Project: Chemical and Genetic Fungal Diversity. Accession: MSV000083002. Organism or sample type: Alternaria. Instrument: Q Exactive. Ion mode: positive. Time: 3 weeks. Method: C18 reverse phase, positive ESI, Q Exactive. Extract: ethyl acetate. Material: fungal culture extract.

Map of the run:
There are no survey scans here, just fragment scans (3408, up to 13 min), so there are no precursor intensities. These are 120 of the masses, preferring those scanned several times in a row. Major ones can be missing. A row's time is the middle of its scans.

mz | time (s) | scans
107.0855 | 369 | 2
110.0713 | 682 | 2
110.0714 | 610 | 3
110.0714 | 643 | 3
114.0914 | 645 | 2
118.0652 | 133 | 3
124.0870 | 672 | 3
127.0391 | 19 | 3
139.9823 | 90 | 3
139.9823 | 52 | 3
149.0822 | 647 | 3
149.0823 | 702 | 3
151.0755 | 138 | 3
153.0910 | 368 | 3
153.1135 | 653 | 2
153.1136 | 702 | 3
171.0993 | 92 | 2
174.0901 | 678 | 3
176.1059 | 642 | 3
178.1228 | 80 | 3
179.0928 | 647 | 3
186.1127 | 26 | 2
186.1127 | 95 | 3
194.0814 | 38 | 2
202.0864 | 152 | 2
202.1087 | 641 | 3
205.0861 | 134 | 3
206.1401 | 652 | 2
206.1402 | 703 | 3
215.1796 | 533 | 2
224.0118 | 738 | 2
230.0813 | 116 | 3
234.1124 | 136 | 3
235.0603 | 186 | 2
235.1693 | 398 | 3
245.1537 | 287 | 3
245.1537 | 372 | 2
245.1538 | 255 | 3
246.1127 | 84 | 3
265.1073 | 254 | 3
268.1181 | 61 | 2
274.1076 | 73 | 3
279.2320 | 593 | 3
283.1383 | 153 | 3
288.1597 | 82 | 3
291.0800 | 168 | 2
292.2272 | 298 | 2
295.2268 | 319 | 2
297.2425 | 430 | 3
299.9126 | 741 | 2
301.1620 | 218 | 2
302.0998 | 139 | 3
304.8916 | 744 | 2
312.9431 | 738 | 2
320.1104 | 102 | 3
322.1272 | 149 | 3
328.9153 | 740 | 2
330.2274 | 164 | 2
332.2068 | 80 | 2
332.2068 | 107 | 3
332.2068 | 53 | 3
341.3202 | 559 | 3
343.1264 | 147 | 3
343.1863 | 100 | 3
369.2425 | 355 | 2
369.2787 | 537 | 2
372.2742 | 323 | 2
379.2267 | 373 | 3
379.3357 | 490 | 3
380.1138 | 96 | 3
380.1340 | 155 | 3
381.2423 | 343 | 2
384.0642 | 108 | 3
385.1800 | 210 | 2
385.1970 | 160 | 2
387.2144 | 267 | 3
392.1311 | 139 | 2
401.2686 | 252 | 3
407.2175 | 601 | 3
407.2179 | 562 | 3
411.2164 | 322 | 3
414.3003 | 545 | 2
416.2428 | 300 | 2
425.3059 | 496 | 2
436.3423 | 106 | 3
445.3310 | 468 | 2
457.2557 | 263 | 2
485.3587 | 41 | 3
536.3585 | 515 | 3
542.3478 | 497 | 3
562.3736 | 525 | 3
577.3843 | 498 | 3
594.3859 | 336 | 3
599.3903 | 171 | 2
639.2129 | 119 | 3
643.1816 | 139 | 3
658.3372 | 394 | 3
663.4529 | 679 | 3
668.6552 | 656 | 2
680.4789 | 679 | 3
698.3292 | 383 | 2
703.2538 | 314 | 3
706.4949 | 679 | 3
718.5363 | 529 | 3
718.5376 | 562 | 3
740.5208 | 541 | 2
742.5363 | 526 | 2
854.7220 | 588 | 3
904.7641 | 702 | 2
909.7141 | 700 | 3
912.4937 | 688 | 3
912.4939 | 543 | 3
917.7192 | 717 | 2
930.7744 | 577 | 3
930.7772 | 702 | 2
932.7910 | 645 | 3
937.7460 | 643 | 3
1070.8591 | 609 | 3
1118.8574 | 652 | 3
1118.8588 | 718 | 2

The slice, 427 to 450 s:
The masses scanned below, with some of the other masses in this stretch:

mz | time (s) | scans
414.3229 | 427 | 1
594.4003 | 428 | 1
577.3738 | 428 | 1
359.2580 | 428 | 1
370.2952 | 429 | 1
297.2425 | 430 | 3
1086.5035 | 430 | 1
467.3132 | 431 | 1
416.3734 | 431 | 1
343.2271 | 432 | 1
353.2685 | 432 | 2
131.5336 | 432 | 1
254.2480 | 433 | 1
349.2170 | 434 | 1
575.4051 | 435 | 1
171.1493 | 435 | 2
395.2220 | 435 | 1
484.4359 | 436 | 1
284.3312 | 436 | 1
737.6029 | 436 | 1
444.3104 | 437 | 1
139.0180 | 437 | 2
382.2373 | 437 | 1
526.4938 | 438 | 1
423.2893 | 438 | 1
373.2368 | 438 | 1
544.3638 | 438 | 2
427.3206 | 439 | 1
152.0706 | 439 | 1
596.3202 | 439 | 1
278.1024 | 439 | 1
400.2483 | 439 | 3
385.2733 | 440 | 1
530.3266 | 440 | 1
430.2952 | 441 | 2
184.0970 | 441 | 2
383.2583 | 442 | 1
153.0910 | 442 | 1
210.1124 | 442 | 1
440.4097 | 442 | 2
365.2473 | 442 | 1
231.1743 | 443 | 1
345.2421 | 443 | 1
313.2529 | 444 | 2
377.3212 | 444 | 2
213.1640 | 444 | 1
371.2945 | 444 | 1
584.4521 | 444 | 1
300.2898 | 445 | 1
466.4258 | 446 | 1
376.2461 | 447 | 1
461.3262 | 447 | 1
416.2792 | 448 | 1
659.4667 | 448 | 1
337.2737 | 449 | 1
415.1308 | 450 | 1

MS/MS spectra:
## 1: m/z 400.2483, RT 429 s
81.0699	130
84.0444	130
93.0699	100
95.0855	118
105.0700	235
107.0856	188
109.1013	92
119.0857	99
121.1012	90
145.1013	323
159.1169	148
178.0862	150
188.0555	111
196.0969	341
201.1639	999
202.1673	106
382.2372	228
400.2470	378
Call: [M+H]+ of C24H33NO4. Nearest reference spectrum Altersetin, CC=CC=CC1C=CC2CC(C)CCC2C1(C)C(O)=C1C(=O)C(C(C)O)N=C1O; the fit is partial, so an isomer is as likely. The spectrum does not separate it from CC=CC=CC1C=CC2CC(C)CCC2C1(C)C(=O)c1c(O)[nH]c(C(C)O)c1O. Belongs to Organoheterocyclic compounds > Pyrrolines.
Peak formulas, by exact mass:
- 400.2470 C24H34NO4+ precursor
- 382.2372 C24H32NO3+ (loss of H2O)
- 201.1639 C15H21+ (loss of C9H13NO4)
- 196.0969 C10H14NO3+
- 178.0862 C10H12NO2+
- 159.1169 C12H15+
- 145.1013 C11H13+
- 121.1012 C9H13+
- 119.0857 C9H11+
- 109.1013 C8H13+
- 107.0856 C8H11+
- 105.0700 C8H9+
- 95.0855 C7H11+
- 93.0699 C7H9+
- 84.0444 C4H6NO+
- 81.0699 C6H9+

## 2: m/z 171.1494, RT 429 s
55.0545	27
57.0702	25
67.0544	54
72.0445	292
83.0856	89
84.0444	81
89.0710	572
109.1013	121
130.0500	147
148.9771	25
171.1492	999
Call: Likely formula C9H18N2O ([M+H]+, ion C9H19N2O+). Confidence 0.93.
Peak formulas, by exact mass:
- 171.1492 C9H19N2O+ precursor
- 109.1013 C8H13+ (loss of CH6N2O)
- 89.0710 C3H9N2O+ (loss of C6H10)
- 84.0444 C4H6NO+ (loss of C5H13N)
- 83.0856 C6H11+ (loss of C3H8N2O)
- 72.0445 C3H6NO+ (loss of C6H13N)
- 67.0544 C5H7+ (loss of C4H12N2O)
- 57.0702 C4H9+ (loss of C5H10N2O)
- 55.0545 C4H7+ (loss of C5H12N2O)
Ranked candidates for C9H18N2O [M+H]+:
- 3-Cyclohexyl-1,1-dimethylurea, CN(C)C(=O)NC1CCCCC1, p=14%
- something else, p=86%

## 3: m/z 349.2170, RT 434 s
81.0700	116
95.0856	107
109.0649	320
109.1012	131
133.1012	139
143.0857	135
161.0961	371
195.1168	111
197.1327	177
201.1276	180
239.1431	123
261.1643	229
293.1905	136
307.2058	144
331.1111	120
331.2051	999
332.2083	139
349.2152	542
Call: Level 4: C24H29O2+.
Peak formulas, by exact mass:
- 349.2152 C24H29O2+ precursor
- 331.2051 C24H27O+ (loss of H2O)
- 307.2058 C22H27O+ (loss of C2H2O)
- 293.1905 C21H25O+ (loss of C3H4O)
- 261.1643 C20H21+ (loss of C4H8O2)
- 239.1431 C17H19O+ (loss of C7H10O)
- 201.1276 C14H17O+ (loss of C10H12O)
- 197.1327 C15H17+ (loss of C9H12O2)
- 195.1168 C15H15+ (loss of C9H14O2)
- 161.0961 C11H13O+ (loss of C13H16O)
- 143.0857 C11H11+
- 133.1012 C10H13+
- 109.1012 C8H13+
- 109.0649 C7H9O+
- 95.0856 C7H11+
- 81.0700 C6H9+

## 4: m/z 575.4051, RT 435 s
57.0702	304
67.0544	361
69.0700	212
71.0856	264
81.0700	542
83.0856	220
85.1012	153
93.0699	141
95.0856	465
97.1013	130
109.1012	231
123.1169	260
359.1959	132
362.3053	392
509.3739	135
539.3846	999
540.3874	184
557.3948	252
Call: Tentative composition C33H55N2O6+. Confidence 0.61.
Peak formulas, by exact mass:
- 557.3948 C33H53N2O5+ (loss of H2O)
- 539.3846 C33H51N2O4+ (loss of 2 H2O)
- 509.3739 C32H49N2O3+
- 362.3053 C23H40NO2+
- 359.1959 C20H27N2O4+
- 123.1169 C9H15+
- 109.1012 C8H13+
- 97.1013 C7H13+
- 95.0856 C7H11+
- 93.0699 C7H9+
- 85.1012 C6H13+
- 83.0856 C6H11+
- 81.0700 C6H9+
- 71.0856 C5H11+
- 69.0700 C5H9+
- 67.0544 C5H7+
- 57.0702 C4H9+

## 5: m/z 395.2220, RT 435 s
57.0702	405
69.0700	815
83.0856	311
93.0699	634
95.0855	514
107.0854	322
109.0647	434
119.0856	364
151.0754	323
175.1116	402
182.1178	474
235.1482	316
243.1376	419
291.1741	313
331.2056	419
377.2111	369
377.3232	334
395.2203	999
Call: Tentative composition C25H31O4+. Confidence 0.85.
Peak formulas, by exact mass:
- 395.2203 C25H31O4+ precursor
- 377.2111 C25H29O3+ (loss of H2O)
- 331.2056 C24H27O+ (loss of CH2O2 + H2O)
- 291.1741 C21H23O+ (loss of C4H8O3)
- 243.1376 C16H19O2+ (loss of C9H12O2)
- 235.1482 C18H19+ (loss of C7H12O4)
- 175.1116 C12H15O+
- 151.0754 C9H11O2+
- 119.0856 C9H11+
- 109.0647 C7H9O+
- 107.0854 C8H11+
- 95.0855 C7H11+
- 93.0699 C7H9+
- 83.0856 C6H11+
- 69.0700 C5H9+
- 57.0702 C4H9+

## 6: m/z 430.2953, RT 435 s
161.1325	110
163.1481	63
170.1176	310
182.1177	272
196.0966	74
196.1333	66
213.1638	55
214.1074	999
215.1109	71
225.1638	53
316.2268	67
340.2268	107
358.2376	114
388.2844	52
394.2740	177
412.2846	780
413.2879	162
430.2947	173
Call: Level 2: C26H39NO4 | [M+H]+ | C(C)C(C)c1c(O)c(C(=O)C2C3C(C)CC(C)CC3C=CC2C2(C)OC2C)c(O)n1C No standard was run, so an isomer is possible.
Peak formulas, by exact mass:
- 430.2947 C26H40NO4+ precursor
- 412.2846 C26H38NO3+ (loss of H2O)
- 394.2740 C26H36NO2+ (loss of 2 H2O)
- 388.2844 C24H38NO3+ (loss of C2H2O)
- 358.2376 C22H32NO3+ (loss of C4H8O)
- 340.2268 C22H30NO2+ (loss of C4H10O2)
- 316.2268 C20H30NO2+ (loss of C6H10O2)
- 225.1638 C17H21+
- 214.1074 C10H16NO4+
- 213.1638 C16H21+
- 196.1333 C11H18NO2+
- 196.0966 C10H14NO3+
- 182.1177 C10H16NO2+
- 170.1176 C9H16NO2+
- 163.1481 C12H19+
- 161.1325 C12H17+

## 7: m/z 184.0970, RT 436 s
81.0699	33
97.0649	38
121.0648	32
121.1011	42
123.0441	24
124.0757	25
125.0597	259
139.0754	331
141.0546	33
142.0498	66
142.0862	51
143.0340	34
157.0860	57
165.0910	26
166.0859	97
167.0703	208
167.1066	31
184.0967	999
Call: Likely formula C9H13NO3 ([M+H]+, ion C9H14NO3+). Confidence 0.90.
Peak formulas, by exact mass:
- 184.0967 C9H14NO3+ precursor
- 167.0703 C9H11O3+ (loss of NH3)
- 166.0859 C9H12NO2+ (loss of H2O)
- 157.0860 C8H13O3+ (loss of HCN)
- 142.0862 C7H12NO2+ (loss of C2H2O)
- 142.0498 C6H8NO3+ (loss of C3H6)
- 141.0546 C7H9O3+ (loss of C2H5N)
- 139.0754 C8H11O2+ (loss of CH3NO)
- 125.0597 C7H9O2+ (loss of C2H5NO)
- 124.0757 C7H10NO+ (loss of C2H4O2)
- 123.0441 C7H7O2+ (loss of C2H7NO)
- 121.0648 C8H9O+ (loss of CH5NO2)
- 97.0649 C6H9O+ (loss of C3H5NO2)
- 81.0699 C6H9+ (loss of C3H5NO3)
Ranked candidates for C9H13NO3 [M+H]+:
- 3-Aipta, CC(=O)C1=C(O)C(C(C)C)NC1=O, p=15%
- something else, p=85%

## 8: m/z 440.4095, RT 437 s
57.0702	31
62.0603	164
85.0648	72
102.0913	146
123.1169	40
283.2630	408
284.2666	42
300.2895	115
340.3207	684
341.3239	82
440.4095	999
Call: Likely formula C27H53NO3 ([M+H]+, ion C27H54NO3+). Confidence 0.98. Likely class: Fatty Acyls.
Peak formulas, by exact mass:
- 440.4095 C27H54NO3+ precursor
- 340.3207 C21H42NO2+ (loss of C6H12O)
- 300.2895 C18H38NO2+ (loss of C9H16O)
- 283.2630 C18H35O2+ (loss of C9H19NO)
- 123.1169 C9H15+
- 102.0913 C5H12NO+
- 85.0648 C5H9O+
- 62.0603 C2H8NO+
- 57.0702 C4H9+
Ranked candidates for C27H53NO3 [M+H]+:
- CCCCCCCCCCCCCCCC(=O)OCCN1C(C)(C)CC(O)CC1(C)C (in silico), p=20%
- something else, p=80%

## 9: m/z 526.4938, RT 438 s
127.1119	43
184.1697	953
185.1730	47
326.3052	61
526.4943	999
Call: Tentative composition C31H64N3O3+. Confidence 0.70.
Peak formulas, by exact mass:
- 526.4943 C31H64N3O3+ precursor
- 326.3052 C20H40NO2+
- 184.1697 C11H22NO+
- 127.1119 C8H15O+
Ranked candidates for C31H63N3O3 [M+H]+:
- CCCCCCCC(=O)NCCCNCCCCNC(=O)CCCCCCCCCCCCCCCO (in silico), p=6%
- CCCCCCCCCCCCCC(O)CC(=O)NCCCCNCCCNC(=O)CCCCCCC (in silico), p=4%
- something else, p=90%

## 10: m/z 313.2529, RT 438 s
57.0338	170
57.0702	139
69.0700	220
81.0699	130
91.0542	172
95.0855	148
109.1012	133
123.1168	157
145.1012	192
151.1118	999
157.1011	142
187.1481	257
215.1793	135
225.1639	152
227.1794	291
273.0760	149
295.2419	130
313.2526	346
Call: Ion formula C22H33O+; adduct and structure open. Confidence 0.96.
Peak formulas, by exact mass:
- 313.2526 C22H33O+ precursor
- 295.2419 C22H31+ (loss of H2O)
- 227.1794 C17H23+ (loss of C5H10O)
- 225.1639 C17H21+ (loss of C5H12O)
- 215.1793 C16H23+ (loss of C6H10O)
- 187.1481 C14H19+ (loss of C8H14O)
- 157.1011 C12H13+ (loss of C10H20O)
- 151.1118 C10H15O+ (loss of C12H18)
- 145.1012 C11H13+ (loss of C11H20O)
- 123.1168 C9H15+ (loss of C13H18O)
- 109.1012 C8H13+
- 95.0855 C7H11+
- 91.0542 C7H7+
- 81.0699 C6H9+
- 69.0700 C5H9+
- 57.0702 C4H9+
- 57.0338 C3H5O+

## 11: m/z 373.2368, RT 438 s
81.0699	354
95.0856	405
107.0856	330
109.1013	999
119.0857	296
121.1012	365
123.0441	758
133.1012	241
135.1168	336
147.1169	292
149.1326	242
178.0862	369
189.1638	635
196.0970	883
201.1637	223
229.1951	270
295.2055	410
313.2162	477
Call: Tentative composition C23H33O4+. Confidence 0.76.
Peak formulas, by exact mass:
- 313.2162 C21H29O2+ (loss of C2H4O2)
- 295.2055 C21H27O+ (loss of C2H6O3)
- 229.1951 C17H25+ (loss of C6H8O4)
- 201.1637 C15H21+ (loss of C8H12O4)
- 189.1638 C14H21+ (loss of C9H12O4)
- 149.1326 C11H17+
- 147.1169 C11H15+
- 135.1168 C10H15+
- 133.1012 C10H13+
- 123.0441 C7H7O2+
- 121.1012 C9H13+
- 119.0857 C9H11+
- 109.1013 C8H13+
- 107.0856 C8H11+
- 95.0856 C7H11+
- 81.0699 C6H9+

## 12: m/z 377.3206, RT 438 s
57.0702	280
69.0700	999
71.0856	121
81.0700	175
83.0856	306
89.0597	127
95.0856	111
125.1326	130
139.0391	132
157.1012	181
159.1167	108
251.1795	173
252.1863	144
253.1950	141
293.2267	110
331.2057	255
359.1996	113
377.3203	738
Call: Likely formula C28H44O2 ([M+H-2H2O]+, ion C28H41+). Confidence 0.80. Likely class: Steroids and steroid derivatives.
Peak formulas, by exact mass:
- 377.3203 C28H41+ precursor
- 293.2267 C22H29+ (loss of C6H12)
- 253.1950 C19H25+ (loss of C9H16)
- 251.1795 C19H23+ (loss of C9H18)
- 159.1167 C12H15+
- 157.1012 C12H13+
- 125.1326 C9H17+
- 95.0856 C7H11+
- 83.0856 C6H11+
- 81.0700 C6H9+
- 71.0856 C5H11+
- 69.0700 C5H9+
- 57.0702 C4H9+
Ranked candidates for C28H44O2 [M+H-2H2O]+:
- 5,6-Epoxyergosterol, CC(C)C(C)C=CC(C)C1CCC2C3=CC4OC45CC(O)CCC5(C)C3CCC21C, p=20%
- CC(C)C(C)C=CC(C)C1CCC2C3=CCC4(O)CC(O)CCC4(C)C3=CCC21C (in silico), p=4%
- CC(C)C(C)C=CC(C)C1CCC2C3=CC(O)C4=CC(O)CCC4(C)C3CCC21C (in silico), p=4%
- something else, p=72%

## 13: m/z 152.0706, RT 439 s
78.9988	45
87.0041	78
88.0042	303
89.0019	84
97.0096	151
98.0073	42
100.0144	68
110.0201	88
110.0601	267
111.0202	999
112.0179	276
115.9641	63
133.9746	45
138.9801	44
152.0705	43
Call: Tentative composition C8H10NO2+. Much of the strong signal is not assigned to this ion.

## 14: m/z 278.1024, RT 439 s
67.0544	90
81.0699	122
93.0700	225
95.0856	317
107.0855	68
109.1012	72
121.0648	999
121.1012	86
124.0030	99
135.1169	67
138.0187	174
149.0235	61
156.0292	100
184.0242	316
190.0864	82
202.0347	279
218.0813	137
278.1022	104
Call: Likely MCA17-1, CC=CC=CC=CC(O)=C1C(=O)NC(CC(=O)O)C1=O (C14H15NO5, [M+H]+). Confidence 0.73.
Peak formulas, by exact mass:
- 278.1022 C14H16NO5+ precursor
- 218.0813 C12H12NO3+ (loss of C2H4O2)
- 190.0864 C11H12NO2+ (loss of C3H4O3)
- 184.0242 C7H6NO5+ (loss of C7H10)
- 156.0292 C6H6NO4+ (loss of C8H10O)
- 149.0235 C8H5O3+ (loss of C6H11NO2)
- 138.0187 C6H4NO3+ (loss of C8H12O2)
- 121.1012 C9H13+ (loss of C5H3NO5)
- 121.0648 C8H9O+ (loss of C6H7NO4)
- 109.1012 C8H13+ (loss of C6H3NO5)
- 107.0855 C8H11+ (loss of C6H5NO5)
- 95.0856 C7H11+ (loss of C7H5NO5)
- 93.0700 C7H9+ (loss of C7H7NO5)
- 81.0699 C6H9+ (loss of C8H7NO5)
- 67.0544 C5H7+
Ranked candidates for C14H15NO5 [M+H]+:
- MCA17-1, CC=CC=CC=CC(O)=C1C(=O)NC(CC(=O)O)C1=O, p=73%
- something else, p=27%

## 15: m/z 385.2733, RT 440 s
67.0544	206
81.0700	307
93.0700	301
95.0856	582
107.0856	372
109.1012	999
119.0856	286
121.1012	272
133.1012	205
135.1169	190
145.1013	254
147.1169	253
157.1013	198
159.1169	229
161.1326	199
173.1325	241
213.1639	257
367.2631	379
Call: Ion formula C25H37O3+; adduct and structure open. Confidence 1.00. Likely class: Prenol lipids.
Peak formulas, by exact mass:
- 367.2631 C25H35O2+ (loss of H2O)
- 213.1639 C16H21+ (loss of C9H16O3)
- 173.1325 C13H17+
- 161.1326 C12H17+
- 159.1169 C12H15+
- 157.1013 C12H13+
- 147.1169 C11H15+
- 145.1013 C11H13+
- 135.1169 C10H15+
- 133.1012 C10H13+
- 121.1012 C9H13+
- 119.0856 C9H11+
- 109.1012 C8H13+
- 107.0856 C8H11+
- 95.0856 C7H11+
- 93.0700 C7H9+
- 81.0700 C6H9+
- 67.0544 C5H7+

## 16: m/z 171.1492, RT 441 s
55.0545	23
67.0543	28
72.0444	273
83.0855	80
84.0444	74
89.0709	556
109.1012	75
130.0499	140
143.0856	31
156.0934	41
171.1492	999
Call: Likely formula C9H18N2O ([M+H]+, ion C9H19N2O+). Confidence 0.93.
Peak formulas, by exact mass:
- 171.1492 C9H19N2O+ precursor
- 109.1012 C8H13+ (loss of CH6N2O)
- 89.0709 C3H9N2O+ (loss of C6H10)
- 84.0444 C4H6NO+ (loss of C5H13N)
- 83.0855 C6H11+ (loss of C3H8N2O)
- 72.0444 C3H6NO+ (loss of C6H13N)
- 67.0543 C5H7+ (loss of C4H12N2O)
- 55.0545 C4H7+ (loss of C5H12N2O)
Ranked candidates for C9H18N2O [M+H]+:
- 3-Cyclohexyl-1,1-dimethylurea, CN(C)C(=O)NC1CCCCC1, p=14%
- something else, p=86%

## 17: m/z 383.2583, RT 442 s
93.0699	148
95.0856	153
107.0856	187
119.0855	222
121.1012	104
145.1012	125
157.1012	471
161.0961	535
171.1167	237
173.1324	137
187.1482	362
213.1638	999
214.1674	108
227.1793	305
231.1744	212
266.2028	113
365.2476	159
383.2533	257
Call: Ion formula C25H35O3+; adduct and structure open. Confidence 1.00.
Peak formulas, by exact mass:
- 365.2476 C25H33O2+ (loss of H2O)
- 266.2028 C20H26+•
- 231.1744 C16H23O+ (loss of C9H12O2)
- 227.1793 C17H23+ (loss of C8H12O3)
- 213.1638 C16H21+ (loss of C9H14O3)
- 187.1482 C14H19+ (loss of C11H16O3)
- 173.1324 C13H17+
- 171.1167 C13H15+
- 161.0961 C11H13O+
- 157.1012 C12H13+
- 145.1012 C11H13+
- 121.1012 C9H13+
- 119.0855 C9H11+
- 107.0856 C8H11+
- 95.0856 C7H11+
- 93.0699 C7H9+

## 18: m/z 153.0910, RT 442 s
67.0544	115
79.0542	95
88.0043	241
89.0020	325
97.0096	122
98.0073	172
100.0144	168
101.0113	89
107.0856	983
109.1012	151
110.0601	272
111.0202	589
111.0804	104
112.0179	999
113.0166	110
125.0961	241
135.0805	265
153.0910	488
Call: Ion formula C9H13O2+; adduct and structure open. This scan alone may not settle the call. Much of the strong signal is not assigned to this ion.

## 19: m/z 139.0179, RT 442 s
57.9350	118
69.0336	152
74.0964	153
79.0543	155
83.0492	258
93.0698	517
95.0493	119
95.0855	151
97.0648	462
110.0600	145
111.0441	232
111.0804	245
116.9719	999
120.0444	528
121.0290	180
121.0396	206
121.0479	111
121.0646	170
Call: Formula: undetermined. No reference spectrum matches.

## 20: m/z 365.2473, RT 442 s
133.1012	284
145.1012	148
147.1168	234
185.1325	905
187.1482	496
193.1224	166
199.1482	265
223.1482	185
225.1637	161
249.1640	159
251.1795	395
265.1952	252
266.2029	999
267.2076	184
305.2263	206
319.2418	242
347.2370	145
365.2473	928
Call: Ion formula C25H33O2+; adduct and structure open. Confidence 0.98.
Peak formulas, by exact mass:
- 365.2473 C25H33O2+ precursor
- 347.2370 C25H31O+ (loss of H2O)
- 319.2418 C24H31+ (loss of CH2O2)
- 305.2263 C23H29+ (loss of C2H4O2)
- 266.2029 C20H26+•
- 265.1952 C20H25+ (loss of C5H8O2)
- 251.1795 C19H23+ (loss of C6H10O2)
- 249.1640 C19H21+ (loss of C6H12O2)
- 225.1637 C17H21+ (loss of C8H12O2)
- 223.1482 C17H19+ (loss of C8H14O2)
- 199.1482 C15H19+ (loss of C10H14O2)
- 193.1224 C12H17O2+ (loss of C13H16)
- 187.1482 C14H19+ (loss of C11H14O2)
- 185.1325 C14H17+ (loss of C11H16O2)
- 147.1168 C11H15+
- 145.1012 C11H13+
- 133.1012 C10H13+

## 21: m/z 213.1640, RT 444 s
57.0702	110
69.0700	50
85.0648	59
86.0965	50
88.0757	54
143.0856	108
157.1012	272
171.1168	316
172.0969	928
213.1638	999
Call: Ion formula C16H21+; adduct and structure open.

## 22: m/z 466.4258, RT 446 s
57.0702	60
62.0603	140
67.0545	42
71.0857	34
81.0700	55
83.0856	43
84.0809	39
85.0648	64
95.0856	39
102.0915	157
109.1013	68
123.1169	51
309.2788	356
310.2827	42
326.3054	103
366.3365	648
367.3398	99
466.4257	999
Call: Likely formula C29H55NO3 ([M+H]+, ion C29H56NO3+). Confidence 0.92.
Peak formulas, by exact mass:
- 466.4257 C29H56NO3+ precursor
- 366.3365 C23H44NO2+ (loss of C6H12O)
- 326.3054 C20H40NO2+ (loss of C9H16O)
- 309.2788 C20H37O2+ (loss of C9H19NO)
- 123.1169 C9H15+
- 109.1013 C8H13+
- 102.0915 C5H12NO+
- 95.0856 C7H11+
- 85.0648 C5H9O+
- 84.0809 C5H10N+
- 83.0856 C6H11+
- 81.0700 C6H9+
- 71.0857 C5H11+
- 67.0545 C5H7+
- 62.0603 C2H8NO+
- 57.0702 C4H9+
Ranked candidates for C29H55NO3 [M+H]+:
- CCCCCCCCC=CCCCCCCCC(=O)OCCN1C(C)(C)CC(O)CC1(C)C (in silico), p=18%
- something else, p=82%

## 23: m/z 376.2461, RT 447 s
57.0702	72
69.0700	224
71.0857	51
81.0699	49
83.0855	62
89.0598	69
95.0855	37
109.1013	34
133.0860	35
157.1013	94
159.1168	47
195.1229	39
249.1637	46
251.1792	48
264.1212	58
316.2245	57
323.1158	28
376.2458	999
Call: Likely formula C20H35NO4 ([M+Na]+, ion C20H35NNaO4+). Confidence 0.80.
Peak formulas, by exact mass:
- 376.2458 C20H35NNaO4+ precursor
- 316.2245 C18H31NNaO2+ (loss of C2H4O2)
- 264.1212 C12H19NNaO4+ (loss of C8H16)
- 251.1792 C19H23+
- 249.1637 C19H21+
- 159.1168 C12H15+
- 157.1013 C12H13+
- 109.1013 C8H13+
- 95.0855 C7H11+
- 83.0855 C6H11+
- 81.0699 C6H9+
- 71.0857 C5H11+
- 69.0700 C5H9+
- 57.0702 C4H9+

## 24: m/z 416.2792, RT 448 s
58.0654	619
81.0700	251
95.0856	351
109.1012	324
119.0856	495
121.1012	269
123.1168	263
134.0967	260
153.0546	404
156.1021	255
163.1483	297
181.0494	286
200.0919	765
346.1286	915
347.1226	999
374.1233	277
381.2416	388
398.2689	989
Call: Likely formula C25H37NO4 ([M+H]+, ion C25H38NO4+). Confidence 0.91.
Peak formulas, by exact mass:
- 398.2689 C25H36NO3+ (loss of H2O)
- 381.2416 C25H33O3+ (loss of H2O + NH3)
- 200.0919 C9H14NO4+
- 181.0494 C9H9O4+
- 163.1483 C12H19+
- 156.1021 C8H14NO2+
- 153.0546 C8H9O3+
- 134.0967 C9H12N+
- 123.1168 C9H15+
- 121.1012 C9H13+
- 119.0856 C9H11+
- 109.1012 C8H13+
- 95.0856 C7H11+
- 81.0700 C6H9+
- 58.0654 C3H8N+

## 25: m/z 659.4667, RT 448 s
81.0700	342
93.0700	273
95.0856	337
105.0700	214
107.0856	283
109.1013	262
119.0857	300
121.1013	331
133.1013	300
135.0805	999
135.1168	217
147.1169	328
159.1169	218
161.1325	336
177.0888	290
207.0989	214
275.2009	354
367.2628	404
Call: Candidate ion formulas, none certain: C43H63O5+ 0.70. Top candidate: [M+H]+ of C43H62O5. If C43H63O5+: fragment formulas: 367.2628 C25H35O2+, 275.2009 C18H27O2+, 161.1325 C12H17+, 159.1169 C12H15+, 147.1169 C11H15+, 135.1168 C10H15+, 135.0805 C9H11O+, 133.1013 C10H13+, 121.1013 C9H13+, 119.0857 C9H11+, 109.1013 C8H13+, 107.0856 C8H11+, 105.0700 C8H9+, 95.0856 C7H11+, 93.0700 C7H9+, 81.0700 C6H9+. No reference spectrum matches.

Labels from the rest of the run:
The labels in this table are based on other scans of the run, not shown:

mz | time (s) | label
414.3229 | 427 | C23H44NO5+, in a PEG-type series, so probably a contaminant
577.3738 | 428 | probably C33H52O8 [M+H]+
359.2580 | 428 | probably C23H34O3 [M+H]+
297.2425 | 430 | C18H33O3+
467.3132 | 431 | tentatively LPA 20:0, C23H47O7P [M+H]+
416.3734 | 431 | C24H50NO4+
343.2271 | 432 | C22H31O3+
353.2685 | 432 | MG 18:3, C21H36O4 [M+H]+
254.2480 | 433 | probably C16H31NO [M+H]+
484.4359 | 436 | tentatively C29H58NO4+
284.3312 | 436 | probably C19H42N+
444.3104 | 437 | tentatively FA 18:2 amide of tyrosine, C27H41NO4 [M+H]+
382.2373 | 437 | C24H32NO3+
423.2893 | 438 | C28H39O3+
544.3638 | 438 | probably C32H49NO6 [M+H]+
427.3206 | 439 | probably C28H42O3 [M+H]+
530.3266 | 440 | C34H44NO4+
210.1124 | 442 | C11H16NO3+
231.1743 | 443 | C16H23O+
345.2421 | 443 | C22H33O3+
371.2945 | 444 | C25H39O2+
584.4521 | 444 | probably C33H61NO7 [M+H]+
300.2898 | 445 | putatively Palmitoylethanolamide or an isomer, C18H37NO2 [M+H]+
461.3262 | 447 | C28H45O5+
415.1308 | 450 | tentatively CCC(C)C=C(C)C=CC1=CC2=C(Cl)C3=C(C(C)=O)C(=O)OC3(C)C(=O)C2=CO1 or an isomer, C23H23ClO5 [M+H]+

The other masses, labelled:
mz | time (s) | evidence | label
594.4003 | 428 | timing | probably [M+NH4]+ of the molecule that gives 577.3738 (C33H52O8)
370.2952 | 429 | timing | probably [M+NH4]+ of the molecule that gives 353.2685 (MG 18:3)
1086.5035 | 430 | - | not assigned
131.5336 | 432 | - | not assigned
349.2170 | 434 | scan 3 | C24H29O2+
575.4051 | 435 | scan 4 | tentatively C33H55N2O6+
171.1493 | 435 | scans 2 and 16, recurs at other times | probably C9H18N2O [M+H]+ (perhaps background, or a peak's tail)
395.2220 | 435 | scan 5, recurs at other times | tentatively C25H31O4+ (perhaps background, or a peak's tail)
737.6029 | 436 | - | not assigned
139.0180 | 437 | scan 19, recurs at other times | not assigned (perhaps background, or a peak's tail)
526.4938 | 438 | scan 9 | tentatively C31H64N3O3+
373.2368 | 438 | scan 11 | tentatively C23H33O4+
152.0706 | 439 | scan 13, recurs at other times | tentatively C8H10NO2+ (the spectrum may be mixed) (perhaps background, or a peak's tail)
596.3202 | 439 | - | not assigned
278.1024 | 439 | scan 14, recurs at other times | likely MCA17-1, C14H15NO5 [M+H]+ (perhaps background, or a peak's tail)
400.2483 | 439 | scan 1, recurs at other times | tentatively Altersetin or an isomer, C24H33NO4 [M+H]+ (perhaps background, or a peak's tail)
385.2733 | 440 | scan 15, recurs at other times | C25H37O3+ (perhaps background, or a peak's tail)
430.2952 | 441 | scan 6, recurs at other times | putatively CCC(C)c1c(O)c(C(=O)C2C3C(C)CC(C)CC3C=CC2C2(C)OC2C)c(O)n1C, C26H39NO4 [M+H]+ (perhaps background, or a peak's tail)
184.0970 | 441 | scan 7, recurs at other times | probably C9H13NO3 [M+H]+ (perhaps background, or a peak's tail)
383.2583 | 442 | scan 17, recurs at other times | C25H35O3+ (perhaps background, or a peak's tail)
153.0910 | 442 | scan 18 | probably C9H13O2+ (the spectrum may be mixed)
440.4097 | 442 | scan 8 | probably C27H53NO3 [M+H]+
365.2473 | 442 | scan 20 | C25H33O2+
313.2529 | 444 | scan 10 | C22H33O+
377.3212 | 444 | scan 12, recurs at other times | probably C28H44O2 [M+H-2H2O]+ (perhaps background, or a peak's tail)
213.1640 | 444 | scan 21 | probably C16H21+
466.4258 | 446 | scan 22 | probably C29H55NO3 [M+H]+
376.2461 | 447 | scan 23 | probably C20H35NO4 [M+Na]+
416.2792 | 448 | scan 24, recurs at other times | probably C25H37NO4 [M+H]+ (perhaps background, or a peak's tail)
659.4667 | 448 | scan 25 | not assigned
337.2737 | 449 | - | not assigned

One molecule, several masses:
- At 428 s, 2 masses probably come from one molecule, C33H52O8: 577.3738 [M+H]+ and 594.4003 [M+NH4]+.
- At 432 s, 2 masses probably come from one molecule, MG 18:3 (C21H36O4): 353.2685 [M+H]+ and 370.2952 [M+NH4]+.